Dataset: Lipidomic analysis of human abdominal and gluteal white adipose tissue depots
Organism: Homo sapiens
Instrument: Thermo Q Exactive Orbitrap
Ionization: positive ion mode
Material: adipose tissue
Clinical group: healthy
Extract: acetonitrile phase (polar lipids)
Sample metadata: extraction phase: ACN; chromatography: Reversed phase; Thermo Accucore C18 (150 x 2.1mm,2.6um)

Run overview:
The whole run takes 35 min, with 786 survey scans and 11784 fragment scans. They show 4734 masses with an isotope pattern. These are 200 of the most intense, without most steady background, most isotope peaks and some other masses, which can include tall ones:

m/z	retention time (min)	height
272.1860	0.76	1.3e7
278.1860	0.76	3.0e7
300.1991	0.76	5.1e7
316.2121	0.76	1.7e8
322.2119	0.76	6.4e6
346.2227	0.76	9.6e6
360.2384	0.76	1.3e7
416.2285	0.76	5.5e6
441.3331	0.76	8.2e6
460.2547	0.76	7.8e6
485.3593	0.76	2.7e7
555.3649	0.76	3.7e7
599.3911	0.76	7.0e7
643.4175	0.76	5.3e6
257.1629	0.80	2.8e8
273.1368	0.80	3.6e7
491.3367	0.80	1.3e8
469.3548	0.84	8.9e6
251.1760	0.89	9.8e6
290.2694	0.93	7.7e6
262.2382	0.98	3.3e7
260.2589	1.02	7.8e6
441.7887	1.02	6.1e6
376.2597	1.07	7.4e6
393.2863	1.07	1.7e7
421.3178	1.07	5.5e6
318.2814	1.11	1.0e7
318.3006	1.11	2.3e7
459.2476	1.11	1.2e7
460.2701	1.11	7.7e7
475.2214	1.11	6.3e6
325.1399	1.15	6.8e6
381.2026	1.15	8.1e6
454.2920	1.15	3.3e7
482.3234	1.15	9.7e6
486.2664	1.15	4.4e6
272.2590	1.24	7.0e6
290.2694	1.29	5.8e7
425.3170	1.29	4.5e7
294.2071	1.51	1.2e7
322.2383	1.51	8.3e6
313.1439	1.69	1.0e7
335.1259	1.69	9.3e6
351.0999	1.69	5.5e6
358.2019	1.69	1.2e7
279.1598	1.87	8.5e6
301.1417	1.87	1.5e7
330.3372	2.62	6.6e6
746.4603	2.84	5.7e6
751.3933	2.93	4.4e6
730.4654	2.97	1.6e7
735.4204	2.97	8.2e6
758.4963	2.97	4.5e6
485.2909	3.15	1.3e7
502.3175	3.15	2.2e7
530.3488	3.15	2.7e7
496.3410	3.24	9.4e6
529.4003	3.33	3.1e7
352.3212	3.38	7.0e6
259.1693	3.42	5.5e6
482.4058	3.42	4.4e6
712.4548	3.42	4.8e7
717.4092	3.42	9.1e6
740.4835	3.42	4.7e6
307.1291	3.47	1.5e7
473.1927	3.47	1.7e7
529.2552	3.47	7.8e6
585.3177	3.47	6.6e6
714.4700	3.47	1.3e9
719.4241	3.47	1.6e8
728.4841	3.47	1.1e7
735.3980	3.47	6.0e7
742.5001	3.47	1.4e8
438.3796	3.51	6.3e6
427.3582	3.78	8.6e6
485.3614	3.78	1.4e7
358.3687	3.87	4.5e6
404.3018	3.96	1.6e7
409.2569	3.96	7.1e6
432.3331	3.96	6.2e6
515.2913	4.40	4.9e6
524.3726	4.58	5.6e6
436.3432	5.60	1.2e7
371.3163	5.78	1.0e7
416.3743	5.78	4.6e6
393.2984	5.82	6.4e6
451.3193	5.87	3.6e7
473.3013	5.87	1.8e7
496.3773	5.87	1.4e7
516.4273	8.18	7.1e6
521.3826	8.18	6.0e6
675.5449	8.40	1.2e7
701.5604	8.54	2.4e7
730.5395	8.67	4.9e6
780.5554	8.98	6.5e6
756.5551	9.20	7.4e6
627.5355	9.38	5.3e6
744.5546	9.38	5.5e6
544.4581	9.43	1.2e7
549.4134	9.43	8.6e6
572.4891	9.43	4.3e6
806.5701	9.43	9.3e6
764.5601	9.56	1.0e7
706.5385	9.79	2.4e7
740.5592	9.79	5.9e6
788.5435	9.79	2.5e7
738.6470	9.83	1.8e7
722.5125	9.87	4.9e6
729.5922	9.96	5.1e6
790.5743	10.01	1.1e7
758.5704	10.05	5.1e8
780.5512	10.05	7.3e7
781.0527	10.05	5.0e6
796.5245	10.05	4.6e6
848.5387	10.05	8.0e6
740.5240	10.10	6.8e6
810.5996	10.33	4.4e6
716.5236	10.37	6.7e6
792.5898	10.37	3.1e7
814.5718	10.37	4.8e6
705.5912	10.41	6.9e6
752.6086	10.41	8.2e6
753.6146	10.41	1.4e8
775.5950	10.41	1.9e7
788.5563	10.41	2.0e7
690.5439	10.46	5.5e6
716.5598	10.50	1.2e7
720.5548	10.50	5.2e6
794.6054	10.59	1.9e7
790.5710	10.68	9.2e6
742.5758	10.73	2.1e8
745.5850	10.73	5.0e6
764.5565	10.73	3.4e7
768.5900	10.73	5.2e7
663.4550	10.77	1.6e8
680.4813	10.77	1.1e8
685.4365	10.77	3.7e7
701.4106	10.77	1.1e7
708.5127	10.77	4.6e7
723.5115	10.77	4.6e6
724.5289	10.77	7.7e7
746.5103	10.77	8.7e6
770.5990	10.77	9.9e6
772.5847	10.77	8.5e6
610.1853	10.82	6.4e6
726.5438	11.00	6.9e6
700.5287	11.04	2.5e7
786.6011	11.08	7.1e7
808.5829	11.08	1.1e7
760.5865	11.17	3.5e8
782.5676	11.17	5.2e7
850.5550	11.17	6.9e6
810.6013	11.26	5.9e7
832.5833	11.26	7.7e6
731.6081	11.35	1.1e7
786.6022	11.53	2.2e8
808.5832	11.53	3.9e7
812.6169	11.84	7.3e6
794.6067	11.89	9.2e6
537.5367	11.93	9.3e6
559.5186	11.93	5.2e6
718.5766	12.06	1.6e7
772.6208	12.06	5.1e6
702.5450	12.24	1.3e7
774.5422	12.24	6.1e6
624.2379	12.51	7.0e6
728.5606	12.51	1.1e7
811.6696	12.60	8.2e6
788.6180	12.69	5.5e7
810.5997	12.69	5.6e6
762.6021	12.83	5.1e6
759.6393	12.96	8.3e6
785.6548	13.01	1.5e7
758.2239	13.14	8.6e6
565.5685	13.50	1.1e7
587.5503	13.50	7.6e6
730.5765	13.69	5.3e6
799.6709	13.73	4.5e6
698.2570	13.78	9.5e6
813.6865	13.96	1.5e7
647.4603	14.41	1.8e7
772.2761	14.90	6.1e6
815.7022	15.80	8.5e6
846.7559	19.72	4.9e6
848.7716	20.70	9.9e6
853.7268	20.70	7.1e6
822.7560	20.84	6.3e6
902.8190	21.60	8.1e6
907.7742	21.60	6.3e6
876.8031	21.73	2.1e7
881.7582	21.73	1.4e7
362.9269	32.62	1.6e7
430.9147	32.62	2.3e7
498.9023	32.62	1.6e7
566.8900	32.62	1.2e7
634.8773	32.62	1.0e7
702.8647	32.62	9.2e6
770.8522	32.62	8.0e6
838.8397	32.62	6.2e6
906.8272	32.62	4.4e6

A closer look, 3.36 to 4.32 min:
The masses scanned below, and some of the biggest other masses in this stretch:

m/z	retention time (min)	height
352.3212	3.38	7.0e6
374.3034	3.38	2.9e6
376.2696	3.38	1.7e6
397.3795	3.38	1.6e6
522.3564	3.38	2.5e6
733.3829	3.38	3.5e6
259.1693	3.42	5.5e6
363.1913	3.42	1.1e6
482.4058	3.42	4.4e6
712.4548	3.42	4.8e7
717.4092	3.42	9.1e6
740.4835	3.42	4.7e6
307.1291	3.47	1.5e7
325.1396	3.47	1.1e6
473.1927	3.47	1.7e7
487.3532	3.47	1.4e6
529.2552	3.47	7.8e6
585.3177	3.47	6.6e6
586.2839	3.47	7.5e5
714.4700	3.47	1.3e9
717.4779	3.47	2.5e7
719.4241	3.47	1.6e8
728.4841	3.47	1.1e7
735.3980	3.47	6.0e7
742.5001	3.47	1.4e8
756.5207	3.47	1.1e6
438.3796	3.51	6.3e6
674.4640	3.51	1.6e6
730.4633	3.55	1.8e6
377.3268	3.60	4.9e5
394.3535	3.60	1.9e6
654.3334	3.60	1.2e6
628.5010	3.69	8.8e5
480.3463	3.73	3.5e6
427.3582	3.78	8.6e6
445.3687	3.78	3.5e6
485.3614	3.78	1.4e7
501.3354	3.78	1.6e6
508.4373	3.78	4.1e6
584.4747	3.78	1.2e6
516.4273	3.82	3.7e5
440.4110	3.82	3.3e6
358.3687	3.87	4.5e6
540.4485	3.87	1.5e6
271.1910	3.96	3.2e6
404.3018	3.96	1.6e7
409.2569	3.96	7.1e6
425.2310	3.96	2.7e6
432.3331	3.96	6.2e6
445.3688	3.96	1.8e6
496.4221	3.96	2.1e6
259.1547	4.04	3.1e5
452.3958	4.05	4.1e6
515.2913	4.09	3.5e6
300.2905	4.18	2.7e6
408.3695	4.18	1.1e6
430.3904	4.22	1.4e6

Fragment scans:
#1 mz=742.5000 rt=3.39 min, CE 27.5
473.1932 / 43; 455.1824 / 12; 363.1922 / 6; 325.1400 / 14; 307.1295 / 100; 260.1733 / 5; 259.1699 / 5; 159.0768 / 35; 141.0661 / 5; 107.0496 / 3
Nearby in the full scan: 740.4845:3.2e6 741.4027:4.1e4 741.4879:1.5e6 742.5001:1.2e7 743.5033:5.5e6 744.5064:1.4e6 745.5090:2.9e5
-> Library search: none. No confident formula. Low-mass fragments fit 159.0768 C6H11N2O3+, 141.0661 C6H9N2O2+.

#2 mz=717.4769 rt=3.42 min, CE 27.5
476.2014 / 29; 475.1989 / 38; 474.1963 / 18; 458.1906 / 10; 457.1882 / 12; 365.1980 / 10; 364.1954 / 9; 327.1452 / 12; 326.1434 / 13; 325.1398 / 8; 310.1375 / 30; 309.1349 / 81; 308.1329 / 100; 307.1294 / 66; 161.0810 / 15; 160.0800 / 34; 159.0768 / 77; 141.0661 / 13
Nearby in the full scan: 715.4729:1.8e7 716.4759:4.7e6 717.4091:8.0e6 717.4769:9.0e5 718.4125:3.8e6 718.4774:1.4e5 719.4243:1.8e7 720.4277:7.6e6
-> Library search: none. Tentative formulas, best first: C34H65N6O10+ 0.19. Low-mass fragments fit 159.0768 C6H11N2O3+, 141.0661 C6H9N2O2+. The spectrum may be mixed.

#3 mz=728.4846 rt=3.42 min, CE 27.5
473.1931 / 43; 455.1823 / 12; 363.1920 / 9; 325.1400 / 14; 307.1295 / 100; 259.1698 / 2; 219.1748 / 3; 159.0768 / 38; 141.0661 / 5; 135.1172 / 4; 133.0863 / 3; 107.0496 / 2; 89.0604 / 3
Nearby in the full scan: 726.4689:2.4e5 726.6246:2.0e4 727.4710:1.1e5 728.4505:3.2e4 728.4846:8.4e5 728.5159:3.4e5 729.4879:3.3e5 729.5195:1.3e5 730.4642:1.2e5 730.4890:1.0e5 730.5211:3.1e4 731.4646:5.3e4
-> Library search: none. No confident formula. Low-mass fragments fit 159.0768 C6H11N2O3+, 141.0661 C6H9N2O2+.

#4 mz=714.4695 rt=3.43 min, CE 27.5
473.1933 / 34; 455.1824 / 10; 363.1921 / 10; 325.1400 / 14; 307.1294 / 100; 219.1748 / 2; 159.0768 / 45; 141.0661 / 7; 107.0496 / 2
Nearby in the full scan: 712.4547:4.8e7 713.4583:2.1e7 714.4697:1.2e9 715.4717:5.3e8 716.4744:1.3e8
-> [M+NH4]+ of C40H60N2O8, probably Antioxidant 697, CC(C)(C)c1cc(CCC(=O)OCCNC(=O)C(=O)NCCOC(=O)CCc2cc(C(C)(C)C)c(O)c(C(C)(C)C)c2)cc(C(C)(C)C)c1O. Likely class: Carboxylic acids and derivatives.
Structure candidates for C40H60N2O8 [M+NH4]+, most likely first: Antioxidant 697, CC(C)(C)c1cc(CCC(=O)OCCNC(=O)C(=O)NCCOC(=O)CCc2cc(C(C)(C)C)c(O)c(C(C)(C)C)c2)cc(C(C)(C)C)c1O: 84%; none of these: 16%
Fragment ions: m/z 141.0661 C6H9N2O2+; m/z 159.0768 C6H11N2O3+; m/z 307.1294 C15H19N2O5+; m/z 325.1400 C15H21N2O6+; m/z 363.1921 C19H27N2O5+; m/z 473.1933 C24H29N2O8+

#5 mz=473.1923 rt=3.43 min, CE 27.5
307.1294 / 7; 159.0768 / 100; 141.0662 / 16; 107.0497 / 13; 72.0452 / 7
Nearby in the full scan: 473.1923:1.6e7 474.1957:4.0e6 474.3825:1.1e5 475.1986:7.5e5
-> Appears at about the same time as scan 4, whose fragments include this mass, so it may be a piece formed before the scan. From this scan alone: Ion C24H29N2O8+, likely [M+H]+ of C24H28N2O8; structure open.
Structure candidates for C24H28N2O8 [M+H]+, most likely first: O=C(CCc1ccc(O)cc1)OCCNC(=O)C(=O)NCCOC(=O)CCc1ccc(O)cc1 (in silico): 20%; none of these: 80%
Fragment ions: m/z 72.0452 C3H6NO+; m/z 107.0497 C7H7O+; m/z 141.0662 C6H9N2O2+; m/z 159.0768 C6H11N2O3+; m/z 307.1294 C15H19N2O5+

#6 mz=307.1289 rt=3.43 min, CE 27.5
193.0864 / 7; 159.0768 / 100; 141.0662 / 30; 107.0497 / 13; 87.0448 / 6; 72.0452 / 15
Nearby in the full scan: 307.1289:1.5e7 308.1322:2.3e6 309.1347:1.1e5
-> Comes out with scan 4, which has this ion among its fragments, so it may be a piece broken off in the ion source. Without that clue: Tentative composition C15H19N2O5+. May be an in-source fragment.
Fragment ions: m/z 72.0452 C3H6NO+; m/z 87.0448 C4H7O2+; m/z 107.0497 C7H7O+; m/z 141.0662 C6H9N2O2+; m/z 159.0768 C6H11N2O3+; m/z 193.0864 C11H13O3+

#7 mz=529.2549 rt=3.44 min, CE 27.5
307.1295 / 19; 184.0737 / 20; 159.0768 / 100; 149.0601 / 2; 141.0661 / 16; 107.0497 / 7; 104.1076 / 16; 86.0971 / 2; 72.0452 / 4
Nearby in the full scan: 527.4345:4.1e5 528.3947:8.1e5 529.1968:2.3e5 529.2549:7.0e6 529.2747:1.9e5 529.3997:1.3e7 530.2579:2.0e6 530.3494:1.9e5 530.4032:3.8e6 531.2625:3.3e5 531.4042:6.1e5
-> Ion C28H37N2O8+, likely [M+H]+ of C28H36N2O8; structure open. The spectrum may be mixed.
Structure candidates for C28H36N2O8 [M+H]+, most likely first: CC(C)(C)c1cc(CCC(=O)OCCNC(=O)C(=O)NCCOC(=O)CCc2ccc(O)cc2)ccc1O (in silico): 19%; none of these: 81%
Fragment ions: m/z 72.0452 C3H6NO+; m/z 104.1076 C5H14NO+; m/z 107.0497 C7H7O+; m/z 141.0661 C6H9N2O2+; m/z 159.0768 C6H11N2O3+; m/z 307.1295 C15H19N2O5+

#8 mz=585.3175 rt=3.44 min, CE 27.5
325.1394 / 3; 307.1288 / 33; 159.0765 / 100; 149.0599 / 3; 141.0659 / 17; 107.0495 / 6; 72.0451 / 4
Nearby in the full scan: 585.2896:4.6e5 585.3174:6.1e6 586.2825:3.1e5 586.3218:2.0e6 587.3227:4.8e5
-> [M+H]+ of C32H44N2O8, probably CC(C)(C)c1cc(CCC(=O)OCCNC(=O)C(=O)NCCOC(=O)CCc2ccc(O)c(C(C)(C)C)c2)ccc1O. Likely class: Carboxylic acids and derivatives.
Structure candidates for C32H44N2O8 [M+H]+, most likely first: CC(C)(C)c1cc(CCC(=O)OCCNC(=O)C(=O)NCCOC(=O)CCc2ccc(O)c(C(C)(C)C)c2)ccc1O: 72%; none of these: 28%
Fragment ions: m/z 107.0495 C7H7O+ hydroxybenzyl; m/z 141.0659 C6H9N2O2+; m/z 159.0765 C6H11N2O3+; m/z 307.1288 C15H19N2O5+

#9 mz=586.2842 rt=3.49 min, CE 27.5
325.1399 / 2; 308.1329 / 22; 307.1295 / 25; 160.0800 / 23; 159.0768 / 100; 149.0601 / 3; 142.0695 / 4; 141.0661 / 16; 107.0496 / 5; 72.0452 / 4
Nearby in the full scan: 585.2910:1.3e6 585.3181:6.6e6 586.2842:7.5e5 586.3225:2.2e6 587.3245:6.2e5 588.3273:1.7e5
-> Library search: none. No confident formula. Low-mass fragments fit 159.0768 C6H11N2O3+, 141.0661 C6H9N2O2+, 107.0496 C7H7O+. The spectrum may be mixed.

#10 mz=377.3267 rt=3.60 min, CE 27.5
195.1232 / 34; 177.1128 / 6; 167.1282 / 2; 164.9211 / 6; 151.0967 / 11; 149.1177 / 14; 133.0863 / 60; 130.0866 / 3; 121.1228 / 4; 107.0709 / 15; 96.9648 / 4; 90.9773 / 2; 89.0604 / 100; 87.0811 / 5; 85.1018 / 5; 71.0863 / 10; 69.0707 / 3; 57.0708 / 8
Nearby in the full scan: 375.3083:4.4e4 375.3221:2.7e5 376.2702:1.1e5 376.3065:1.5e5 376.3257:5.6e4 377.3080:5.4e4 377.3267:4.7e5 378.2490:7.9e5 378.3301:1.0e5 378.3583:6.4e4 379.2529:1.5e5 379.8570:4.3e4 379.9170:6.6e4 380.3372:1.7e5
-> [M+H]+ of C21H44O5; a weak lead is 2-[2-[2-(2-tridecoxyethoxy)ethoxy]ethoxy]ethanol, CCCCCCCCCCCCCOCCOCCOCCOCCO or something close to it. Likely class: Organooxygen compounds.
Fragment ions: m/z 57.0708 C4H9+; m/z 71.0863 C5H11+; m/z 85.1018 C6H13+; m/z 87.0811 C5H11O+; m/z 107.0709 C4H11O3+; m/z 149.1177 C7H17O3+; m/z 151.0967 C6H15O4+; m/z 195.1232 C8H19O5+

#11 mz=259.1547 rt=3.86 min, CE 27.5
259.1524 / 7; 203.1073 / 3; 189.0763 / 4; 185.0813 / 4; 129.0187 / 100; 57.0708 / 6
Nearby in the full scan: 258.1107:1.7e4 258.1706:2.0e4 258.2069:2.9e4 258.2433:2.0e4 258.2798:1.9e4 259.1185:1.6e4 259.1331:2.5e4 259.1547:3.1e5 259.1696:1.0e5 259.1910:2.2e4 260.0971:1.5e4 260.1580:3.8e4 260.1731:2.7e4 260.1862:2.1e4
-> Ion C13H23O5+, likely [M+H]+ of C13H22O5; structure open. Likely class: Keto acids and derivatives.
Structure candidates for C13H22O5 [M+H]+, most likely first: bis(2-methylpropyl) 3-oxopentanedioate, CC(C)COC(=O)CC(=O)CC(=O)OCC(C)C: 9%; dibutyl 3-oxopentanedioate, CCCCOC(=O)CC(=O)CC(=O)OCCCC: 8%; dibutyl 2-acetylpropanedioate, CCCCOC(=O)C(C(C)=O)C(=O)OCCCC: 6%; bis(2-methylpropyl) 2-acetylpropanedioate, CC(=O)C(C(=O)OCC(C)C)C(=O)OCC(C)C: 5%; none of these: 72%
Fragment ions: m/z 57.0708 C4H9+; m/z 129.0187 C5H5O4+; m/z 185.0813 C9H13O4+ loss of C4H10O; m/z 259.1524 C13H23O5+ precursor

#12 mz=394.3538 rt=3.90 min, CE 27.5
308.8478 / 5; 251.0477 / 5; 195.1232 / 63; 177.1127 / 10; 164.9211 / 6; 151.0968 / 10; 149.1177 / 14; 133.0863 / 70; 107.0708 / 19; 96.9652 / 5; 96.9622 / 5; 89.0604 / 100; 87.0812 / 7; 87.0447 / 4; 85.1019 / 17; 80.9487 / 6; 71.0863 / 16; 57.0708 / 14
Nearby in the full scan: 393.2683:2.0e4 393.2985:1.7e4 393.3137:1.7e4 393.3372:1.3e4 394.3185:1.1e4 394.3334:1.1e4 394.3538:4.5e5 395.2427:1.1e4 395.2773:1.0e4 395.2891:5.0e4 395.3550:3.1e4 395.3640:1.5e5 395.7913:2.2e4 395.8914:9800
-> This mass peaks at the same time as that of scan 10, and the two masses fit one molecule, C21H44O5, as [M+H]+ there and [M+NH4]+ here. So this ion is probably C21H48NO5+.
Structure candidates for C21H44O5 [M+NH4]+, most likely first: 2-[2-[2-(2-tridecoxyethoxy)ethoxy]ethoxy]ethanol, CCCCCCCCCCCCCOCCOCCOCCOCCO: 9%; 2-[2-[2-(2-tridecan-7-yloxyethoxy)ethoxy]ethoxy]ethanol, CCCCCCC(CCCCCC)OCCOCCOCCOCCO: 6%; CCCCCCCCCCCC(C)OCCOCCOCCOCCO (in silico): 4%; none of these: 81%
Fragment ions: m/z 57.0708 C4H9+; m/z 71.0863 C5H11+; m/z 85.1019 C6H13+; m/z 87.0447 C4H7O2+; m/z 87.0812 C5H11O+; m/z 107.0708 C4H11O3+; m/z 149.1177 C7H17O3+; m/z 151.0968 C6H15O4+; m/z 195.1232 C8H19O5+

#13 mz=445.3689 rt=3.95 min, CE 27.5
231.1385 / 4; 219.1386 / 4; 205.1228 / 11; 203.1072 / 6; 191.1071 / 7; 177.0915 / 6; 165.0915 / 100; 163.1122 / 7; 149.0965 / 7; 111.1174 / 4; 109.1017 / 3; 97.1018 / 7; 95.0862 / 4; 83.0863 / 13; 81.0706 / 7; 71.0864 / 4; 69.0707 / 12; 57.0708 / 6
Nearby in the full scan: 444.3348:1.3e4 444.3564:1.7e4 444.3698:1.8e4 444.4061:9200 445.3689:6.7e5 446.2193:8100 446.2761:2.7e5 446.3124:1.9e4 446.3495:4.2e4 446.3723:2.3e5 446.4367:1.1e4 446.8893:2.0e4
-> Composition C29H49O3+; not identified further. Likely class: Prenol lipids.
Fragment ions: m/z 57.0708 C4H9+; m/z 69.0707 C5H9+; m/z 81.0706 C6H9+; m/z 83.0863 C6H11+; m/z 97.1018 C7H13+; m/z 111.1174 C8H15+; m/z 149.0965 C10H13O+; m/z 163.1122 C11H15O+; m/z 165.0915 C10H13O2+; m/z 177.0915 C11H13O2+; m/z 191.1071 C12H15O2+; m/z 203.1072 C13H15O2+; m/z 205.1228 C13H17O2+; m/z 231.1385 C15H19O2+

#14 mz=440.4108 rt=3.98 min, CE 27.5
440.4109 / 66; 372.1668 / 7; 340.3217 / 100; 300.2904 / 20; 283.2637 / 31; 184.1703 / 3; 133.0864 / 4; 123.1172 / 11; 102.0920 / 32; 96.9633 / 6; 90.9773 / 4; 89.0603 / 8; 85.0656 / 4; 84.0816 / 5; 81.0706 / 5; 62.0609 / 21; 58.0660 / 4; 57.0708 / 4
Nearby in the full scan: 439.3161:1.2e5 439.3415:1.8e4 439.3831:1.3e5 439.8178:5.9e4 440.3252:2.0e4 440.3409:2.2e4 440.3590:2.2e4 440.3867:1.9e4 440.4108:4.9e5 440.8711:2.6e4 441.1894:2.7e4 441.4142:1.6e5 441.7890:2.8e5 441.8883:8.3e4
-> Tentative composition C27H54NO3+.
Fragment ions: m/z 57.0708 C4H9+; m/z 58.0660 C3H8N+; m/z 62.0609 C2H8NO+; m/z 81.0706 C6H9+; m/z 84.0816 C5H10N+; m/z 85.0656 C5H9O+; m/z 102.0920 C5H12NO+; m/z 123.1172 C9H15+; m/z 283.2637 C18H35O2+; m/z 300.2904 C18H38NO2+; m/z 340.3217 C21H42NO2+; m/z 440.4109 C27H54NO3+ precursor

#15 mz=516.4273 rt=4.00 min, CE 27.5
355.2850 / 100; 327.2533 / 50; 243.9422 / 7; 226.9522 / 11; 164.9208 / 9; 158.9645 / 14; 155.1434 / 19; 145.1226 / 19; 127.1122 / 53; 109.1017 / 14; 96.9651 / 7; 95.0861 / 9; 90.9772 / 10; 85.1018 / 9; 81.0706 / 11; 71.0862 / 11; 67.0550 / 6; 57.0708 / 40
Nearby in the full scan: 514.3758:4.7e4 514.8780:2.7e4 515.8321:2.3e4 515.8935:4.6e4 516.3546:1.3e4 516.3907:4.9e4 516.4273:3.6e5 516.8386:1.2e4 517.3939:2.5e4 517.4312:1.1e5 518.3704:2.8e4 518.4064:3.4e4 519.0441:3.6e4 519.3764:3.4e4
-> Ion C29H58NO6+, likely [M+NH4]+ of C29H54O6; structure open. Likely class: Glycerolipids.
Fragment ions: m/z 57.0708 C4H9+; m/z 67.0550 C5H7+; m/z 71.0862 C5H11+; m/z 81.0706 C6H9+; m/z 85.1018 C6H13+; m/z 95.0861 C7H11+; m/z 109.1017 C8H13+; m/z 127.1122 C8H15O+; m/z 145.1226 C8H17O2+; m/z 155.1434 C10H19O+; m/z 327.2533 C19H35O4+; m/z 355.2850 C21H39O4+

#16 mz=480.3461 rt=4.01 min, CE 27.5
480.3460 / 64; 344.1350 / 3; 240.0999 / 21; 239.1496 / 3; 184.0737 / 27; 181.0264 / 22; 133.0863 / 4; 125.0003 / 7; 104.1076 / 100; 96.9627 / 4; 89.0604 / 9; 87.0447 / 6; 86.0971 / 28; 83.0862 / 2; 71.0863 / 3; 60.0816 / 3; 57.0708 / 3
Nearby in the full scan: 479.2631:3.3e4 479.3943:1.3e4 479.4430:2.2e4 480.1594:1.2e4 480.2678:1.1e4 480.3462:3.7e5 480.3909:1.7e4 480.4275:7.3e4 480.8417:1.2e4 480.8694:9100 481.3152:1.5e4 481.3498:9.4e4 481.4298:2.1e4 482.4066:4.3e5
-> Ion C24H51NO6P+, likely [M+H]+ of C24H50NO6P; structure open. Likely class: Glycerophospholipids.
Fragment ions: m/z 86.0971 C5H12N+; m/z 87.0447 C4H7O2+; m/z 104.1076 C5H14NO+; m/z 125.0003 C2H6O4P+; m/z 181.0264 C5H10O5P+; m/z 184.0737 C5H15NO4P+; m/z 240.0999 C8H19NO5P+; m/z 480.3460 C24H51NO6P+ precursor

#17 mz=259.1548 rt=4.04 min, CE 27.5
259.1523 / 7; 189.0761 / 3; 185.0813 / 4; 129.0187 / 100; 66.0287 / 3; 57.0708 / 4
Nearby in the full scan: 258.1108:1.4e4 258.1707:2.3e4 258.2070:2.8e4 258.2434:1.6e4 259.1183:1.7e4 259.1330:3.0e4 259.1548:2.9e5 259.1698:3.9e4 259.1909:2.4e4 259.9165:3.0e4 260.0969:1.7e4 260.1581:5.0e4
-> Ion C13H23O5+, likely [M+H]+ of C13H22O5; structure open. Likely class: Keto acids and derivatives.
Structure candidates for C13H22O5 [M+H]+, most likely first: bis(2-methylpropyl) 3-oxopentanedioate, CC(C)COC(=O)CC(=O)CC(=O)OCC(C)C: 9%; dibutyl 3-oxopentanedioate, CCCCOC(=O)CC(=O)CC(=O)OCCCC: 8%; dibutyl 2-acetylpropanedioate, CCCCOC(=O)C(C(C)=O)C(=O)OCCCC: 6%; bis(2-methylpropyl) 2-acetylpropanedioate, CC(=O)C(C(=O)OCC(C)C)C(=O)OCC(C)C: 5%; none of these: 72%
Fragment ions: m/z 129.0187 C5H5O4+; m/z 185.0813 C9H13O4+ loss of C4H10O; m/z 259.1523 C13H23O5+ precursor

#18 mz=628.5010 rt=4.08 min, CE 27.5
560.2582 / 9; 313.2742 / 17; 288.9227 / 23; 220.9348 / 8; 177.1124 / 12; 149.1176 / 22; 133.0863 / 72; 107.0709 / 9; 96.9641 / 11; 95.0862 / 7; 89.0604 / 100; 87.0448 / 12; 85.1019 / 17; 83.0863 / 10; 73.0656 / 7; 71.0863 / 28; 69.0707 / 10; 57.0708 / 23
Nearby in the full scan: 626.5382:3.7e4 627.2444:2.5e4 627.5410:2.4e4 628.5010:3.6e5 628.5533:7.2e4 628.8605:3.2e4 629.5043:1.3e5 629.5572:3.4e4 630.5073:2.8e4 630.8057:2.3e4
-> Ion C32H70NO10+, likely [M+NH4]+ of C32H66O10; structure open. Likely class: Organooxygen compounds.
Structure candidates for C32H66O10 [M+NH4]+, most likely first: CCCCCCCCCCCCCCOCCOCCOCCOCCOCCOCCOCCOCCOCCO: 46%; none of these: 54%
Fragment ions: m/z 57.0708 C4H9+; m/z 69.0707 C5H9+; m/z 71.0863 C5H11+; m/z 73.0656 C4H9O+; m/z 83.0863 C6H11+; m/z 85.1019 C6H13+; m/z 87.0448 C4H7O2+; m/z 89.0604 C4H9O2+; m/z 95.0862 C7H11+; m/z 107.0709 C4H11O3+; m/z 133.0863 C6H13O3+; m/z 149.1176 C7H17O3+; m/z 177.1124 C8H17O4+; m/z 313.2742 C19H37O3+

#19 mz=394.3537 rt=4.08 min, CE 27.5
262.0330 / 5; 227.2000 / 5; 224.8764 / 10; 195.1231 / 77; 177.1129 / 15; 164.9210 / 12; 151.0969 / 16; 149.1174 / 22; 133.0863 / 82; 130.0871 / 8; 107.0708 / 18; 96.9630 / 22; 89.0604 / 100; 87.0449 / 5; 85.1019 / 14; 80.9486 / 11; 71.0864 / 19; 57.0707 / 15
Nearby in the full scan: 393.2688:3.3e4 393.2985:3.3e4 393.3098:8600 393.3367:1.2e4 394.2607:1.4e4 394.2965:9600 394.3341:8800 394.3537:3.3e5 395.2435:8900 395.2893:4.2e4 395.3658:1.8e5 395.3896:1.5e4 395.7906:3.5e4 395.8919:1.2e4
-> This mass peaks at the same time as that of scan 10, and the two masses fit one molecule, C21H44O5, as [M+H]+ there and [M+NH4]+ here. The ion is then C21H48NO5+.
Structure candidates for C21H44O5 [M+NH4]+, most likely first: 2-[2-[2-(2-tridecoxyethoxy)ethoxy]ethoxy]ethanol, CCCCCCCCCCCCCOCCOCCOCCOCCO: 9%; 2-[2-[2-(2-tridecan-7-yloxyethoxy)ethoxy]ethoxy]ethanol, CCCCCCC(CCCCCC)OCCOCCOCCOCCO: 6%; CCCCCCCCCCCC(C)OCCOCCOCCOCCO (in silico): 4%; none of these: 81%
Fragment ions: m/z 57.0707 C4H9+; m/z 71.0864 C5H11+; m/z 85.1019 C6H13+; m/z 87.0449 C4H7O2+; m/z 107.0708 C4H11O3+; m/z 149.1174 C7H17O3+; m/z 151.0969 C6H15O4+; m/z 195.1231 C8H19O5+

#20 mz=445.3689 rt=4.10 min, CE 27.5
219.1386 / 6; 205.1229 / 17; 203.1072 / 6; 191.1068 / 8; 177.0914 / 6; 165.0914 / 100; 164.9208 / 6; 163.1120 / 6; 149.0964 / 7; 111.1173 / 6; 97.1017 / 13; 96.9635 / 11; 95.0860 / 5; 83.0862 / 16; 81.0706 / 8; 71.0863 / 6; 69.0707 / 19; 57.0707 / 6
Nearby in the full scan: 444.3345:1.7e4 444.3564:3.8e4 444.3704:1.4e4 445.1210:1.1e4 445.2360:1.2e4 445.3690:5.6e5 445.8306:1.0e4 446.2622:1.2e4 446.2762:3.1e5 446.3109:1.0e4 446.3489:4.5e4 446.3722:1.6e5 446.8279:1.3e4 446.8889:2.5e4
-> Composition C29H49O3+; not identified further. Likely class: Prenol lipids.
Fragment ions: m/z 57.0707 C4H9+; m/z 69.0707 C5H9+; m/z 71.0863 C5H11+; m/z 81.0706 C6H9+; m/z 83.0862 C6H11+; m/z 95.0860 C7H11+; m/z 97.1017 C7H13+; m/z 111.1173 C8H15+; m/z 149.0964 C10H13O+; m/z 163.1120 C11H15O+; m/z 165.0914 C10H13O2+; m/z 177.0914 C11H13O2+; m/z 191.1068 C12H15O2+; m/z 203.1072 C13H15O2+; m/z 205.1229 C13H17O2+; m/z 219.1386 C14H19O2+

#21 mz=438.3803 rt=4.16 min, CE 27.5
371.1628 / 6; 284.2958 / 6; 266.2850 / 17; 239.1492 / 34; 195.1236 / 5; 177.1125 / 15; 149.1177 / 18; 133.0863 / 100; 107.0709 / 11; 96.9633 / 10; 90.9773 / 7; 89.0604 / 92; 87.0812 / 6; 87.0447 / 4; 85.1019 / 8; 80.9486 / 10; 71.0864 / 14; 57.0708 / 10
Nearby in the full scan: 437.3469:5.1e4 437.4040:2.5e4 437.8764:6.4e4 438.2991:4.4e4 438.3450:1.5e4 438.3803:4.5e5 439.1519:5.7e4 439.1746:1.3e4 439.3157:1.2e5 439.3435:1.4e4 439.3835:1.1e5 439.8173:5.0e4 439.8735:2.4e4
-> Ion C23H52NO6+, likely [M+NH4]+ of C23H48O6; structure open. Likely class: Organooxygen compounds.
Fragment ions: m/z 57.0708 C4H9+; m/z 71.0864 C5H11+; m/z 85.1019 C6H13+; m/z 87.0447 C4H7O2+; m/z 87.0812 C5H11O+; m/z 107.0709 C4H11O3+; m/z 149.1177 C7H17O3+; m/z 195.1236 C8H19O5+; m/z 239.1492 C10H23O6+

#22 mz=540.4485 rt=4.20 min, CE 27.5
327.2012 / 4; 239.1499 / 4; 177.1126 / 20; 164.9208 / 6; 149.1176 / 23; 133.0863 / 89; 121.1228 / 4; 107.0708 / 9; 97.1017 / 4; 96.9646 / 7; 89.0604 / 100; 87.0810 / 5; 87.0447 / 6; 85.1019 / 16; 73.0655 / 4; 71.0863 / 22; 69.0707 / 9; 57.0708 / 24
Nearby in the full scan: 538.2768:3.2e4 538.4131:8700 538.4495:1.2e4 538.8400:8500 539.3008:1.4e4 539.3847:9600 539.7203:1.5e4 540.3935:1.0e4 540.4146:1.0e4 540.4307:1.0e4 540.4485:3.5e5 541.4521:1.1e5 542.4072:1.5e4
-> Ion C28H62NO8+, likely [M+NH4]+ of C28H58O8; structure open. Likely class: Organooxygen compounds.
Structure candidates for C28H58O8 [M+NH4]+, most likely first: CCCCCCCCCCCCCCOCCOCCOCCOCCOCCOCCOCCO: 59%; none of these: 41%
Fragment ions: m/z 57.0708 C4H9+; m/z 69.0707 C5H9+; m/z 71.0863 C5H11+; m/z 85.1019 C6H13+; m/z 87.0447 C4H7O2+; m/z 87.0810 C5H11O+; m/z 107.0708 C4H11O3+; m/z 149.1176 C7H17O3+; m/z 239.1499 C10H23O6+

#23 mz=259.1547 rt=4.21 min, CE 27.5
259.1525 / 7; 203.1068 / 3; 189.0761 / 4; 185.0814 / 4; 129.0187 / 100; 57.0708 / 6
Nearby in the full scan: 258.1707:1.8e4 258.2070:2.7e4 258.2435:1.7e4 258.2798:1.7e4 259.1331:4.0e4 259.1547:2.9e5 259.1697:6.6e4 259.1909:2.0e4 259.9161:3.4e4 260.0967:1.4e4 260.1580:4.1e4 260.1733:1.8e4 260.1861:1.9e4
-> Ion C13H23O5+, likely [M+H]+ of C13H22O5; structure open. Likely class: Keto acids and derivatives.
Structure candidates for C13H22O5 [M+H]+, most likely first: bis(2-methylpropyl) 3-oxopentanedioate, CC(C)COC(=O)CC(=O)CC(=O)OCC(C)C: 9%; dibutyl 3-oxopentanedioate, CCCCOC(=O)CC(=O)CC(=O)OCCCC: 8%; dibutyl 2-acetylpropanedioate, CCCCOC(=O)C(C(C)=O)C(=O)OCCCC: 6%; bis(2-methylpropyl) 2-acetylpropanedioate, CC(=O)C(C(=O)OCC(C)C)C(=O)OCC(C)C: 5%; none of these: 72%
Fragment ions: m/z 57.0708 C4H9+; m/z 129.0187 C5H5O4+; m/z 185.0814 C9H13O4+ loss of C4H10O; m/z 259.1525 C13H23O5+ precursor

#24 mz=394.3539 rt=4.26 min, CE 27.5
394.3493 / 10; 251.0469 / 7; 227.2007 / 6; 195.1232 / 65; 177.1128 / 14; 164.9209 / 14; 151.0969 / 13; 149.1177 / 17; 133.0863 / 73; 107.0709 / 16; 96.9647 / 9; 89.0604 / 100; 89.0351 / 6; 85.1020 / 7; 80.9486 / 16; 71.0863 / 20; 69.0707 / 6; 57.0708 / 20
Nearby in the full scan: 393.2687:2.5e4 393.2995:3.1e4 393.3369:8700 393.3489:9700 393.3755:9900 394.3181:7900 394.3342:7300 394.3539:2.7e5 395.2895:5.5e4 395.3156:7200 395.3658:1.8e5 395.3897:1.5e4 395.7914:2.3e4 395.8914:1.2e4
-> This mass peaks at the same time as that of scan 10, and together they fit one molecule, C21H44O5, as [M+H]+ there and [M+NH4]+ here. That would make the ion C21H48NO5+.
Fragment ions: m/z 57.0708 C4H9+; m/z 69.0707 C5H9+; m/z 71.0863 C5H11+; m/z 85.1020 C6H13+; m/z 107.0709 C4H11O3+; m/z 149.1177 C7H17O3+; m/z 151.0969 C6H15O4+; m/z 195.1232 C8H19O5+; m/z 394.3493 C21H48NO5+ precursor

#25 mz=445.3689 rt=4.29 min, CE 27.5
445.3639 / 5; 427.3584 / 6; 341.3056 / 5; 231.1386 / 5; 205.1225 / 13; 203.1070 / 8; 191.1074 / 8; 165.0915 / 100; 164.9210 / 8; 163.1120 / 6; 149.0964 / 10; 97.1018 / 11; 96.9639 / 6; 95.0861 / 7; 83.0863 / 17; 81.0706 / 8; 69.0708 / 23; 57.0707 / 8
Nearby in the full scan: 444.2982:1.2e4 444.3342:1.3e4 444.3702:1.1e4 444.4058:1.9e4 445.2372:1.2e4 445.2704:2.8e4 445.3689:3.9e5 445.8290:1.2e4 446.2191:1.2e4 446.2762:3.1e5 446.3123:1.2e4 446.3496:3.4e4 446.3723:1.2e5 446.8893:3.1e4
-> Composition C29H49O3+; not identified further. Likely class: Prenol lipids.
Fragment ions: m/z 57.0707 C4H9+; m/z 69.0708 C5H9+; m/z 81.0706 C6H9+; m/z 83.0863 C6H11+; m/z 95.0861 C7H11+; m/z 97.1018 C7H13+; m/z 149.0964 C10H13O+; m/z 163.1120 C11H15O+; m/z 165.0915 C10H13O2+; m/z 191.1074 C12H15O2+; m/z 203.1070 C13H15O2+; m/z 205.1225 C13H17O2+; m/z 231.1386 C15H19O2+; m/z 341.3056 C21H41O3+; m/z 427.3584 C29H47O2+ loss of H2O; m/z 445.3639 C29H49O3+ precursor

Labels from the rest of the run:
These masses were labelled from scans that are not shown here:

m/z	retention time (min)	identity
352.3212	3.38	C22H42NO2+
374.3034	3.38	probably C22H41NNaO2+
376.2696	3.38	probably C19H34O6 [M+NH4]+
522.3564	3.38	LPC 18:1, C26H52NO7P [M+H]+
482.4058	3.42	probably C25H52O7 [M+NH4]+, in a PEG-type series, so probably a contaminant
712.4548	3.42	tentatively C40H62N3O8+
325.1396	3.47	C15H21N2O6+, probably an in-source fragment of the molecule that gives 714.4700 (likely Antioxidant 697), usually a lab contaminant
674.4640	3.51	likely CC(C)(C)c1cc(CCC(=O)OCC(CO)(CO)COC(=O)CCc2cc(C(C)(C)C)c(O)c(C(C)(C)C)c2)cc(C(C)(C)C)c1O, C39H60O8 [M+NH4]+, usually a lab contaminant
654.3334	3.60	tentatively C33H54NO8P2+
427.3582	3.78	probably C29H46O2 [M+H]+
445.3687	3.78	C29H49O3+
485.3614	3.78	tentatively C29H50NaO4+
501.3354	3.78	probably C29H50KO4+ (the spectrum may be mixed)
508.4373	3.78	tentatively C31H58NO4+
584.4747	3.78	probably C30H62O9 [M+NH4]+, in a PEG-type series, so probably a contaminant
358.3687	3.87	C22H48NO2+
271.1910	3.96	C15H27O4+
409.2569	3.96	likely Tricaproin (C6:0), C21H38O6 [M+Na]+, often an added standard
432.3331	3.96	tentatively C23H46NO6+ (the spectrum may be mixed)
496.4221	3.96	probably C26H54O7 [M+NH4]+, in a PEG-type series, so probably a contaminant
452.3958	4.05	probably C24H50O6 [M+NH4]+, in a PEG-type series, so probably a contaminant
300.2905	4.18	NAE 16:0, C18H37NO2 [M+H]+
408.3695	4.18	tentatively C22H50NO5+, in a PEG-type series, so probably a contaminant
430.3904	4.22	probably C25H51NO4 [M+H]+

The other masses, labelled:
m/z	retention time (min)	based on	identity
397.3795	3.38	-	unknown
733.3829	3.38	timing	probably [M+K]+ of the molecule that gives 712.4548 (tentatively C40H58N2O8)
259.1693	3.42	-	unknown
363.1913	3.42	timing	probably an in-source fragment of the molecule that gives 714.4700 (likely Antioxidant 697), usually a lab contaminant
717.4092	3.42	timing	probably [M+Na]+ of the molecule that gives 712.4548 (tentatively C40H58N2O8)
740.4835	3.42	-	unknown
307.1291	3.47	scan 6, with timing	C15H19N2O5+, probably an in-source fragment of the molecule that gives 714.4700 (likely Antioxidant 697), usually a lab contaminant
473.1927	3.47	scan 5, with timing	C24H29N2O8+, probably an in-source fragment of the molecule that gives 714.4700 (likely Antioxidant 697), usually a lab contaminant
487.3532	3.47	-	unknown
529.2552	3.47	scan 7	probably C28H36N2O8 [M+H]+ (the spectrum may be mixed)
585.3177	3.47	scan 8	likely CC(C)(C)c1cc(CCC(=O)OCCNC(=O)C(=O)NCCOC(=O)CCc2ccc(O)c(C(C)(C)C)c2)ccc1O, C32H44N2O8 [M+H]+, usually a lab contaminant
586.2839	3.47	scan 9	unknown
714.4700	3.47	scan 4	likely Antioxidant 697, C40H60N2O8 [M+NH4]+, usually a lab contaminant
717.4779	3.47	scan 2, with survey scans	probably an isotope peak of 714.4700
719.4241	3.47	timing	probably [M+Na]+ of the molecule that gives 714.4700 (likely Antioxidant 697), usually a lab contaminant
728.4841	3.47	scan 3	unknown
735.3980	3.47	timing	probably [M+K]+ of the molecule that gives 714.4700 (likely Antioxidant 697), usually a lab contaminant
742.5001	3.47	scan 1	unknown
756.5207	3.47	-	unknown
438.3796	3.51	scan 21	probably C23H48O6 [M+NH4]+, in a PEG-type series, so probably a contaminant
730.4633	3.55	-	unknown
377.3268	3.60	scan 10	tentatively 2-[2-[2-(2-tridecoxyethoxy)ethoxy]ethoxy]ethanol or an isomer, C21H44O5 [M+H]+, usually a lab contaminant
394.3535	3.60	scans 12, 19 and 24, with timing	probably [M+NH4]+ of the molecule that gives 377.3268 (C21H44O5), usually a lab contaminant
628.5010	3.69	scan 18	probably C32H66O10 [M+NH4]+, in a PEG-type series, so probably a contaminant
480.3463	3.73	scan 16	probably C24H50NO6P [M+H]+
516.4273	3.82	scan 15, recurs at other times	probably C29H54O6 [M+NH4]+ (perhaps background, or a peak's tail)
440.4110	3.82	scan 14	tentatively C27H54NO3+
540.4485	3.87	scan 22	probably C28H58O8 [M+NH4]+, in a PEG-type series, so probably a contaminant
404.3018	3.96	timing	probably [M+NH4]+ of the molecule that gives 409.2569 (likely Tricaproin (C6:0)), often an added standard
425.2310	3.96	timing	probably [M+K]+ of the molecule that gives 409.2569 (likely Tricaproin (C6:0)), often an added standard
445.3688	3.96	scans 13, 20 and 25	C29H49O3+
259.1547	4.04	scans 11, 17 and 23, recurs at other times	probably C13H22O5 [M+H]+ (perhaps background, or a peak's tail)
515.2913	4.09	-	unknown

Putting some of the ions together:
- At 3.42 min, 3 masses probably come from one molecule, C40H58N2O8: 712.4548 [M+NH4]+, 717.4092 [M+Na]+ and 733.3829 [M+K]+.
- At 3.47 min, 7 masses probably come from one molecule, likely Antioxidant 697 (C40H60N2O8), usually a lab contaminant: 714.4700 [M+NH4]+, 719.4241 [M+Na]+, 735.3980 [M+K]+, 307.1291 fragment, 325.1396 fragment, 363.1913 fragment and 473.1927 fragment.
- At 3.60 min, 2 masses probably come from one molecule, tentatively 2-[2-[2-(2-tridecoxyethoxy)ethoxy]ethoxy]ethanol or an isomer (C21H44O5), usually a lab contaminant: 377.3268 [M+H]+ and 394.3535 [M+NH4]+.
- At 3.96 min, 3 masses probably come from one molecule, likely Tricaproin (C6:0) (C21H38O6), often an added standard: 409.2569 [M+Na]+, 404.3018 [M+NH4]+ and 425.2310 [M+K]+.